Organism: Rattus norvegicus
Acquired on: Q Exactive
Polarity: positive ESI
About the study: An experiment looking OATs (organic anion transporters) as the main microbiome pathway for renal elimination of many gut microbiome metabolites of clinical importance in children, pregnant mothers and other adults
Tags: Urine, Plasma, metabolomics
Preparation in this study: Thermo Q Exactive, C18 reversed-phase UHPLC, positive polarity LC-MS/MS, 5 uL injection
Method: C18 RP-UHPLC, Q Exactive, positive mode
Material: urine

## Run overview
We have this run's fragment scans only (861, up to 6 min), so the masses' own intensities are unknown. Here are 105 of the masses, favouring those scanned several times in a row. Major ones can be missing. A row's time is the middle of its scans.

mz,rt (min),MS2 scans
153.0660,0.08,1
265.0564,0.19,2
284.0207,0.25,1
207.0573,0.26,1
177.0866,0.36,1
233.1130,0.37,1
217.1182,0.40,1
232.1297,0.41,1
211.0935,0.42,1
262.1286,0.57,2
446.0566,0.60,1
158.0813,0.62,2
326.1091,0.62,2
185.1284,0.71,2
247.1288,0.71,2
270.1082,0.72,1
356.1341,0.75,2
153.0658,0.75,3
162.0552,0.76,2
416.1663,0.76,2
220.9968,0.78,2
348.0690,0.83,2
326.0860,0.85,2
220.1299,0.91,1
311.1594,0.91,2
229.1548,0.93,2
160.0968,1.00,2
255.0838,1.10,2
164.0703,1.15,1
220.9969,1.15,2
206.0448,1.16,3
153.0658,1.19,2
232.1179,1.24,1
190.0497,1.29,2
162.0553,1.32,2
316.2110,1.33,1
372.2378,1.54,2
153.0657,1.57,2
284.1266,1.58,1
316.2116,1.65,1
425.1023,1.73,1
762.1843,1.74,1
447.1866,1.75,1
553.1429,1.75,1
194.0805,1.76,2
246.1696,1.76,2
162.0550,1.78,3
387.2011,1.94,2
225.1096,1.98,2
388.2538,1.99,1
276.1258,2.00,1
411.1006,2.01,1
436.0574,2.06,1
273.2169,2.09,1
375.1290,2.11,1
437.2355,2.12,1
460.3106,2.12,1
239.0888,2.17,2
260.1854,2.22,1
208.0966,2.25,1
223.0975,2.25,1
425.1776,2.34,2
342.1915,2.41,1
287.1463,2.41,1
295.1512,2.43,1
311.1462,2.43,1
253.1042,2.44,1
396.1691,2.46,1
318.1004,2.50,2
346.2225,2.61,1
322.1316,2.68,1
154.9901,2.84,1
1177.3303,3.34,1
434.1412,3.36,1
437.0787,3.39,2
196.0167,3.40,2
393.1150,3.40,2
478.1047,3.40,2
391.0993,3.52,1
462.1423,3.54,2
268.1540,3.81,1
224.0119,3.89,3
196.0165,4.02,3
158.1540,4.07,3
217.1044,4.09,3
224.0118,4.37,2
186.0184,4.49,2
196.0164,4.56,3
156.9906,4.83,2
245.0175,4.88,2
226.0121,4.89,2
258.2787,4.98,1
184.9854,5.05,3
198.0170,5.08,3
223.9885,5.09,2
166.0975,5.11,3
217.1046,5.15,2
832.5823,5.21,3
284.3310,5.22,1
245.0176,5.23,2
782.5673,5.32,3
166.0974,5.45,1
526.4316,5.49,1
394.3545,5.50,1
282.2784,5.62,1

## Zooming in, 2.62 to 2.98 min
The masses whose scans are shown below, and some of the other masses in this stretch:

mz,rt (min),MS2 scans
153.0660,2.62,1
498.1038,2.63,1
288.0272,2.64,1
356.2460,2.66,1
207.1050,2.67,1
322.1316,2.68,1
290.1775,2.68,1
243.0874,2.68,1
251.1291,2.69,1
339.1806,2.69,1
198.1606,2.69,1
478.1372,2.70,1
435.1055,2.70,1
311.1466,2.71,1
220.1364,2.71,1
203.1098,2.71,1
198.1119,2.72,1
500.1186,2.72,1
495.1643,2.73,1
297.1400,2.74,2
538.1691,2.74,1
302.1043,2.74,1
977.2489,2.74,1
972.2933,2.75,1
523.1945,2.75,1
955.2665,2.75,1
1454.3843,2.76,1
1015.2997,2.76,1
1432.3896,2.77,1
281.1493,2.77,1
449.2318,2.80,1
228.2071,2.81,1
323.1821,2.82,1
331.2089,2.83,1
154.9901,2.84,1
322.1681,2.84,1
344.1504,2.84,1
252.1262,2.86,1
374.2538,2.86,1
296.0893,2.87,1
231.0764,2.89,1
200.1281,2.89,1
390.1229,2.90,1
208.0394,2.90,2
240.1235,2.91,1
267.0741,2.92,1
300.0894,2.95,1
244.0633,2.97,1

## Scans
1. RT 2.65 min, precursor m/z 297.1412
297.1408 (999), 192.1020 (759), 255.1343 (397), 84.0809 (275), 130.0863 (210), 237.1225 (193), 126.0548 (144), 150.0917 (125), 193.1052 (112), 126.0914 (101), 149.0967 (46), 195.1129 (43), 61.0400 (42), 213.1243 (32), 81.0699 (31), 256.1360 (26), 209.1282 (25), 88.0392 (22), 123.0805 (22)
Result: Fragments with one fitting formula: 130.0863 C6H12NO2+, 126.0914 C7H12NO+, 126.0548 C6H8NO2+, 84.0809 C5H10N+. Often a marker: 84.0809 (lysine or pipecolate immonium); isomers are possible.

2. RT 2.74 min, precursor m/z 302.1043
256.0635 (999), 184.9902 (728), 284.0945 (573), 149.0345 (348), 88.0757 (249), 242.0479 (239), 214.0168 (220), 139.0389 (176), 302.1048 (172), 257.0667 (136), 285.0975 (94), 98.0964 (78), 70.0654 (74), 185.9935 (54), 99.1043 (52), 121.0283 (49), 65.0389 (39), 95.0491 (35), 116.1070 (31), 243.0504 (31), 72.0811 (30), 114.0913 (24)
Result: [M+H]+ of C13H19NO5S, probably 4-[3-hydroxypropyl(propyl)sulfamoyl]benzoic acid, CCCN(CCCO)S(=O)(=O)c1ccc(C(=O)O)cc1. Confidence 0.77. Likely class: Benzene and substituted derivatives.
Possible structures for C13H19NO5S [M+H]+ (probability):
4-[3-hydroxypropyl(propyl)sulfamoyl]benzoic acid, CCCN(CCCO)S(=O)(=O)c1ccc(C(=O)O)cc1, p=77%
something else, p=23%
Peak formulas, by exact mass:
70.0654 C4H8N+
88.0757 C4H10NO+
98.0964 C6H12N+
121.0283 C7H5O2+
139.0389 C7H7O3+
184.9902 C7H5O4S+
214.0168 C8H8NO4S+ (loss of C5H12O)
242.0479 C10H12NO4S+ (loss of C3H8O)
256.0635 C11H14NO4S+ (loss of C2H6O)
284.0945 C13H18NO4S+ (loss of H2O)
302.1048 C13H20NO5S+ precursor

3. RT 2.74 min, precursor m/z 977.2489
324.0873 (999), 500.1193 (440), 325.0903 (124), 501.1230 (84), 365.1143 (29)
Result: C38H54N2NaO22S2+; most likely C19H27NO11S as [2M+Na]+. No structure assigned. Another ion of the same compound would help confirm this. Confidence 0.86.

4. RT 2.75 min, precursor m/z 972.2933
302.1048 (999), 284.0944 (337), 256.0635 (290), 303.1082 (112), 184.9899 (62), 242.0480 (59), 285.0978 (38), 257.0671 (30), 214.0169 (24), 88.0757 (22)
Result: Appears at about the same time as scan 3, and together they fit one molecule, C19H27NO11S, as [2M+Na]+ there and [2M+NH4]+ here. The ion is then C38H58N3O22S2+.
Peak formulas, by exact mass:
184.9899 C7H5O4S+
242.0480 C10H12NO4S+
256.0635 C11H14NO4S+
284.0944 C13H18NO4S+

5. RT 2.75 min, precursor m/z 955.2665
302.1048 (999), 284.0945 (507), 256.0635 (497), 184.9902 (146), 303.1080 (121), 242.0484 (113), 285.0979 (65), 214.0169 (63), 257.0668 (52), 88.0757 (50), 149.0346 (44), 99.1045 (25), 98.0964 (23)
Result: Comes out with scan 3, and together they fit one molecule, C19H27NO11S, as [2M+Na]+ there and [2M+H]+ here. So this ion is probably C38H55N2O22S2+.
Peak formulas, by exact mass:
88.0757 C4H10NO+
149.0346 C7H5N2O2+
184.9902 C7H5O4S+
214.0169 C8H8NO4S+
242.0484 C10H12NO4S+
256.0635 C11H14NO4S+
284.0945 C13H18NO4S+

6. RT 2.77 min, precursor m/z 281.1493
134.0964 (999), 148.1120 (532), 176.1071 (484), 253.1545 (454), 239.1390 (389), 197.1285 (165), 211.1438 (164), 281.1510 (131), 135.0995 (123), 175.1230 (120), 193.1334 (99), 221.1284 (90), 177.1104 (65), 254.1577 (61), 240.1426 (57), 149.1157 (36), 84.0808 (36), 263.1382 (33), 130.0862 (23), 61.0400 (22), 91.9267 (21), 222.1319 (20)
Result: C14H21N2O4+; most likely C14H20N2O4 as [M+H]+. No structure assigned. Confidence 0.71.
Possible structures for C14H20N2O4 [M+H]+ (probability):
CC(=O)NC(CCCCn1c(C)ccc1C=O)C(=O)O (in silico), p=14%
CC(=O)NC1C=CC(CCC(NC(C)=O)C(=O)O)C=C1, p=9%
CC(=O)NC(CCCCn1cccc1C(C)=O)C(=O)O (in silico), p=4%
something else, p=73%
Peak formulas, by exact mass:
134.0964 C9H12N+
148.1120 C10H14N+
175.1230 C11H15N2+
176.1071 C11H14NO+
193.1334 C11H17N2O+ (loss of C3H4O3)
197.1285 C10H17N2O2+ (loss of C4H4O2)
211.1438 C11H19N2O2+ (loss of C3H2O2)
221.1284 C12H17N2O2+ (loss of C2H4O2)
239.1390 C12H19N2O3+ (loss of C2H2O)
253.1545 C13H21N2O3+ (loss of CO)
281.1510 C14H21N2O4+ precursor

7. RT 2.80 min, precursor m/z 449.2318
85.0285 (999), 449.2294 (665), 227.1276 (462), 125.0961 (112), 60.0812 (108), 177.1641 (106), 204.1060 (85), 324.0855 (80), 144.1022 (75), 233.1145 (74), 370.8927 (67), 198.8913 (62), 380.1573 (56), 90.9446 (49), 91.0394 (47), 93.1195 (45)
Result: C20H37N2O7S+; most likely C20H36N2O7S as [M+H]+. No structure assigned. Confidence 0.78.
Possible structures for C20H36N2O7S [M+H]+ (probability):
CCCCCC(CC(=O)OC(CC(=O)[O-])C[N+](C)(C)C)SCC(NC(C)=O)C(=O)O (in silico), p=11%
something else, p=89%
Peak formulas, by exact mass:
60.0812 C3H10N+
85.0285 C4H5O2+
91.0394 C3H7O3+
125.0961 C8H13O+
144.1022 C7H14NO2+
177.1641 C13H21+
204.1060 C9H18NO2S+
227.1276 C12H19O4+
449.2294 C20H37N2O7S+ precursor

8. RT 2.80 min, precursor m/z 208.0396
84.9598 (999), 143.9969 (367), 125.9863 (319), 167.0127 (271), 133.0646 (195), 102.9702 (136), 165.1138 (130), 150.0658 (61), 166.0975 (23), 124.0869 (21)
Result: Probably not a sample metabolite as such: calcium adduct ion, CaC7H10N3O2+. Confidence 0.60.

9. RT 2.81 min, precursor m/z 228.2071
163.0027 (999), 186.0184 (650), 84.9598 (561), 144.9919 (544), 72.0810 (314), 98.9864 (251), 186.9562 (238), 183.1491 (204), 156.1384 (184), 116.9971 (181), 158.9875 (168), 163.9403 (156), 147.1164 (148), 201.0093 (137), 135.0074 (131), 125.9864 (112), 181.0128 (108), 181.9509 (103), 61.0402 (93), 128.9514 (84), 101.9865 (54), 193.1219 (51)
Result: Tentative composition C12H26N3O+. This spectrum alone may not be enough to confirm it. Much of the strong signal is not assigned to this ion.

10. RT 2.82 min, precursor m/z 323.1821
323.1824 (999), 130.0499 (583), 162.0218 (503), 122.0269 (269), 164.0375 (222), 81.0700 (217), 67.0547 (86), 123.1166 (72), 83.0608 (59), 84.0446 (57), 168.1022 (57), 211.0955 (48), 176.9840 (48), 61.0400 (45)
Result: Fragments with one fitting formula: 130.0499 C5H8NO3+, 123.1166 C9H15+, 84.0446 C4H6NO+, 83.0608 C4H7N2+, 81.0700 C6H9+, 67.0547 C5H7+.

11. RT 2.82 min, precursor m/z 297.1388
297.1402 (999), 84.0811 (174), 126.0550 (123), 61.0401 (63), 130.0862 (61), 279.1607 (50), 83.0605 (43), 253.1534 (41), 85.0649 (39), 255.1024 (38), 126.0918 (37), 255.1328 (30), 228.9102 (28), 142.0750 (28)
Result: Fragments with one fitting formula: 130.0862 C6H12NO2+, 126.0918 C7H12NO+, 126.0550 C6H8NO2+, 85.0649 C5H9O+, 84.0811 C5H10N+, 83.0605 C4H7N2+. Often a marker: 84.0811 (lysine or pipecolate immonium); isomers are possible.

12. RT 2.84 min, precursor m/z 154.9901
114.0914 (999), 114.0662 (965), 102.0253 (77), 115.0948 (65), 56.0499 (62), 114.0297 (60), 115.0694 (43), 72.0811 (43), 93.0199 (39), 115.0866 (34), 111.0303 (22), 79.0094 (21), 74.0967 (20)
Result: Unassigned.

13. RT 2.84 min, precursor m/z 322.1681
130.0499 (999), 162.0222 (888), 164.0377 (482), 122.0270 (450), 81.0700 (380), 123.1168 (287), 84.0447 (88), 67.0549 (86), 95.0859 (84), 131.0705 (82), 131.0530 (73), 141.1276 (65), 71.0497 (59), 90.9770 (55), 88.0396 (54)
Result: Tentative composition C14H28NO5S+. Confidence 0.51.
Peak formulas, by exact mass:
67.0549 C5H7+
71.0497 C4H7O+
81.0700 C6H9+
84.0447 C4H6NO+
88.0396 C3H6NO2+
95.0859 C7H11+
122.0270 C3H8NO2S+
123.1168 C9H15+
130.0499 C5H8NO3+
131.0705 C6H11O3+
141.1276 C9H17O+
162.0222 C5H8NO3S+
164.0377 C5H10NO3S+

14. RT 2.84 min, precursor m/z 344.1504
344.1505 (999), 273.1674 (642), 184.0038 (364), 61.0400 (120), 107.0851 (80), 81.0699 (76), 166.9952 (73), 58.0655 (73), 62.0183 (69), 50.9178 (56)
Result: Fragments with one fitting formula: 107.0851 C8H11+, 81.0699 C6H9+, 58.0655 C3H8N+.

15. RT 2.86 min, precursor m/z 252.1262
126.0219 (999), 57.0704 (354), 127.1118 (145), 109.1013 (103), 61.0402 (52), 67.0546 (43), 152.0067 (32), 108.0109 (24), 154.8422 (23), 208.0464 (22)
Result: C10H22NO4S+; most likely C10H21NO4S as [M+H]+. No structure assigned. Confidence 1.00. Likely class: Fatty Acyls.
Peak formulas, by exact mass:
57.0704 C4H9+
67.0546 C5H7+
109.1013 C8H13+
126.0219 C2H8NO3S+
127.1118 C8H15O+

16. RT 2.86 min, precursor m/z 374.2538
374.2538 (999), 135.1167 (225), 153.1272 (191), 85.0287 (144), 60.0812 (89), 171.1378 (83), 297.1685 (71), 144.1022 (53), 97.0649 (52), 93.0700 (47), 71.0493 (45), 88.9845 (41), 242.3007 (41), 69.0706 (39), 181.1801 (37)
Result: Level 3: CAR 12:1;O2 | C19H35NO6 | [M+H]+. Only the carbons, unsaturation and extra oxygens of the chain are known.
Peak formulas, by exact mass:
60.0812 C3H10N+
69.0706 C5H9+
71.0493 C4H7O+
85.0287 C4H5O2+
93.0700 C7H9+
97.0649 C6H9O+
135.1167 C10H15+
144.1022 C7H14NO2+
153.1272 C10H17O+
171.1378 C10H19O2+
297.1685 C16H25O5+
374.2538 C19H36NO6+ precursor

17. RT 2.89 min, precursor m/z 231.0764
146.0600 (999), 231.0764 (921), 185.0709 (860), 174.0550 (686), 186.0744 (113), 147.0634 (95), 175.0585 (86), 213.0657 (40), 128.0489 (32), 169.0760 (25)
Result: C12H11N2O3+; most likely C12H10N2O3 as [M+H]+. No structure assigned. Confidence 1.00.
Possible structures for C12H10N2O3 [M+H]+ (probability):
2-(quinoline-2-carbonylamino)acetic acid, O=C(O)CNC(=O)c1ccc2ccccc2n1, p=45%
2-(isoquinoline-1-carbonylamino)acetic acid, O=C(O)CNC(=O)c1nccc2ccccc12 (in silico), p=8%
something else, p=47%
Peak formulas, by exact mass:
146.0600 C9H8NO+ (loss of C3H3NO2)
174.0550 C10H8NO2+ (loss of C2H3NO)
185.0709 C11H9N2O+ (loss of CH2O2)
231.0764 C12H11N2O3+ precursor

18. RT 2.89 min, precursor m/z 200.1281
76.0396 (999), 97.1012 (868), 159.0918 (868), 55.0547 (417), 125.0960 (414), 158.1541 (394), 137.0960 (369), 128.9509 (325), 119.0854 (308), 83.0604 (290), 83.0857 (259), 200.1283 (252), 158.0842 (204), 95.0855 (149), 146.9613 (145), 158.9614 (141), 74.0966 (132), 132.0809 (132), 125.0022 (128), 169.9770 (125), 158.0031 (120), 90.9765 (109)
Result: Composition C10H18NO3+; not identified further. Confidence 0.98. Likely class: Carboxylic acids and derivatives.
Peak formulas, by exact mass:
55.0547 C4H7+
74.0966 C4H12N+
76.0396 C2H6NO2+
83.0857 C6H11+
95.0855 C7H11+
97.1012 C7H13+
119.0854 C9H11+
125.0960 C8H13O+ (loss of C2H5NO2)
132.0809 C9H10N+
137.0960 C9H13O+ (loss of CH5NO2)
200.1283 C10H18NO3+ precursor

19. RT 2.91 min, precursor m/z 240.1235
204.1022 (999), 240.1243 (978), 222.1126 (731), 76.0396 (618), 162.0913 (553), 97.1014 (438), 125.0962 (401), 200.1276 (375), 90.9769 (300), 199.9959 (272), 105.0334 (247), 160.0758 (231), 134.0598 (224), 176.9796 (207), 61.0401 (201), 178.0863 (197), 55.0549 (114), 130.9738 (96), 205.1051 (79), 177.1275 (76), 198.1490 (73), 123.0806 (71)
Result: C12H18NO4+; most likely C12H17NO4 as [M+H]+. No structure assigned. Confidence 0.93.
Peak formulas, by exact mass:
55.0549 C4H7+
76.0396 C2H6NO2+
97.1014 C7H13+
105.0334 C7H5O+
123.0806 C8H11O+
125.0962 C8H13O+
134.0598 C8H8NO+
160.0758 C10H10NO+
162.0913 C10H12NO+ (loss of C2H6O3)
178.0863 C10H12NO2+ (loss of C2H6O2)
204.1022 C12H14NO2+ (loss of 2 H2O)
222.1126 C12H16NO3+ (loss of H2O)
240.1243 C12H18NO4+ precursor

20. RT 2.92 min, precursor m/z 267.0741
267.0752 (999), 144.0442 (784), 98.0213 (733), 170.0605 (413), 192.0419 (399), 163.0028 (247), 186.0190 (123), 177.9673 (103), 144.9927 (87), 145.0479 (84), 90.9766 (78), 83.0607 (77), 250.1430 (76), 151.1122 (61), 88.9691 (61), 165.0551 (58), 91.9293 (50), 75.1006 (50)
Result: C13H12N2NaO3+; most likely C13H12N2O3 as [M+Na]+. No structure assigned. Confidence 0.96.
Possible structures for C13H12N2O3 [M+Na]+ (probability):
2-[3-(1H-indol-2-yl)prop-2-enoylamino]acetic acid, O=C(O)CNC(=O)C=Cc1cc2ccccc2[nH]1, p=18%
Indolyl-3-acryloylglycine, O=C(O)CNC(=O)C=Cc1c[nH]c2ccccc12, p=15%
something else, p=67%
Peak formulas, by exact mass:
83.0607 C4H7N2+
98.0213 C2H5NNaO2+
144.0442 C9H6NO+
165.0551 C9H9O3+
170.0605 C11H8NO+ (loss of C2H4NNaO2)
192.0419 C11H7NNaO+ (loss of C2H5NO2)
267.0752 C13H12N2NaO3+ precursor

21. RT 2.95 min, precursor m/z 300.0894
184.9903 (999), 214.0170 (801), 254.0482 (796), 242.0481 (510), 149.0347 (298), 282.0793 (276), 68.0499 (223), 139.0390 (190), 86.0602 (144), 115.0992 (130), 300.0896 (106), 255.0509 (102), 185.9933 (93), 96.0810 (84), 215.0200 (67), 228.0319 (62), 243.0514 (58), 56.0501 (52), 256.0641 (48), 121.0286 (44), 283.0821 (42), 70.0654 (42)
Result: C13H18NO5S+; most likely C13H17NO5S as [M+H]+. No structure assigned. Confidence 0.99. Likely class: Benzene and substituted derivatives.
Possible structures for C13H17NO5S [M+H]+ (probability):
C=CCN(CCCO)S(=O)(=O)c1ccc(C(=O)O)cc1 (in silico), p=12%
something else, p=88%
Peak formulas, by exact mass:
56.0501 C3H6N+
68.0499 C4H6N+
70.0654 C4H8N+
86.0602 C4H8NO+
96.0810 C6H10N+
121.0286 C7H5O2+
139.0390 C7H7O3+
184.9903 C7H5O4S+
214.0170 C8H8NO4S+ (loss of C5H10O)
228.0319 C9H10NO4S+ (loss of C4H8O)
242.0481 C10H12NO4S+ (loss of C3H6O)
254.0482 C11H12NO4S+ (loss of C2H6O)
256.0641 C11H14NO4S+ (loss of C2H4O)
282.0793 C13H16NO4S+ (loss of H2O)
300.0896 C13H18NO5S+ precursor

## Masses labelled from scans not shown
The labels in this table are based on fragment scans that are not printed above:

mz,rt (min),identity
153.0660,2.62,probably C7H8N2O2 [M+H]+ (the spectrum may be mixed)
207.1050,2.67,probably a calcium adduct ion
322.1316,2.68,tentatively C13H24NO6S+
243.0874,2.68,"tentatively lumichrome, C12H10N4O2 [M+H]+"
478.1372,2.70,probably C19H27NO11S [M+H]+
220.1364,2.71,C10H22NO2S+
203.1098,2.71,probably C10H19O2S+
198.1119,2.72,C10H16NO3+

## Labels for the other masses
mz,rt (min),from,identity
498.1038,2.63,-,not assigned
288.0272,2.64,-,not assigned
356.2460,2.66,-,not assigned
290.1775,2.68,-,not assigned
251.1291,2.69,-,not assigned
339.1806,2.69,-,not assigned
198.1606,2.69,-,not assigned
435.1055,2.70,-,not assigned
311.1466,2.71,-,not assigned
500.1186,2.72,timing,probably [M+Na]+ of the molecule that gives 478.1372 (C19H27NO11S)
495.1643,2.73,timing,probably [M+NH4]+ of the molecule that gives 478.1372 (C19H27NO11S)
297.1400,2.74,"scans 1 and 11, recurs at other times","not assigned (perhaps background, or a peak's tail)"
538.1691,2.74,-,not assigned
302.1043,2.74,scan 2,"likely 4-[3-hydroxypropyl(propyl)sulfamoyl]benzoic acid, C13H19NO5S [M+H]+"
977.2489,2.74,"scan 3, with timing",probably [2M+Na]+ of the molecule that gives 478.1372 (C19H27NO11S)
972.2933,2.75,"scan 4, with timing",probably [2M+NH4]+ of the molecule that gives 478.1372 (C19H27NO11S)
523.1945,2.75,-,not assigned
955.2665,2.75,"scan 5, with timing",probably [2M+H]+ of the molecule that gives 478.1372 (C19H27NO11S)
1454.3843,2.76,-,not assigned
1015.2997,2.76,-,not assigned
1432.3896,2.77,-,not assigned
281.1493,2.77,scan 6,probably C14H20N2O4 [M+H]+
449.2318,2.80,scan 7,probably C20H36N2O7S [M+H]+
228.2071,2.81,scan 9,tentatively C12H26N3O+ (the spectrum may be mixed)
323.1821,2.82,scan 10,not assigned
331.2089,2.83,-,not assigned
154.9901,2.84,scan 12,not assigned
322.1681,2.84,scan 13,tentatively C14H28NO5S+
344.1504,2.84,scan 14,not assigned
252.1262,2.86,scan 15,probably C10H21NO4S [M+H]+
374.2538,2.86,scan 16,"CAR 12:1;O2, C19H35NO6 [M+H]+"
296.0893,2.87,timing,probably [M+2Na-H]+ of the molecule that gives 252.1262 (C10H21NO4S)
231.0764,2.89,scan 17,probably C12H10N2O3 [M+H]+
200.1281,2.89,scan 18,C10H18NO3+
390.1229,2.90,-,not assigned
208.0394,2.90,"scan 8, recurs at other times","probably a calcium adduct ion (perhaps background, or a peak's tail)"
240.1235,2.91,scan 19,probably C12H17NO4 [M+H]+
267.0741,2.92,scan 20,probably C13H12N2O3 [M+Na]+
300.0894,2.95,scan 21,probably C13H17NO5S [M+H]+
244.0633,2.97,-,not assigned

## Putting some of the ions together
- At 2.70 min, 6 masses probably come from one molecule, C19H27NO11S: 478.1372 [M+H]+, 500.1186 [M+Na]+, 495.1643 [M+NH4]+, 955.2665 [2M+H]+, 977.2489 [2M+Na]+ and 972.2933 [2M+NH4]+.
- At 2.86 min, 2 masses probably come from one molecule, C10H21NO4S: 252.1262 [M+H]+ and 296.0893 [M+2Na-H]+.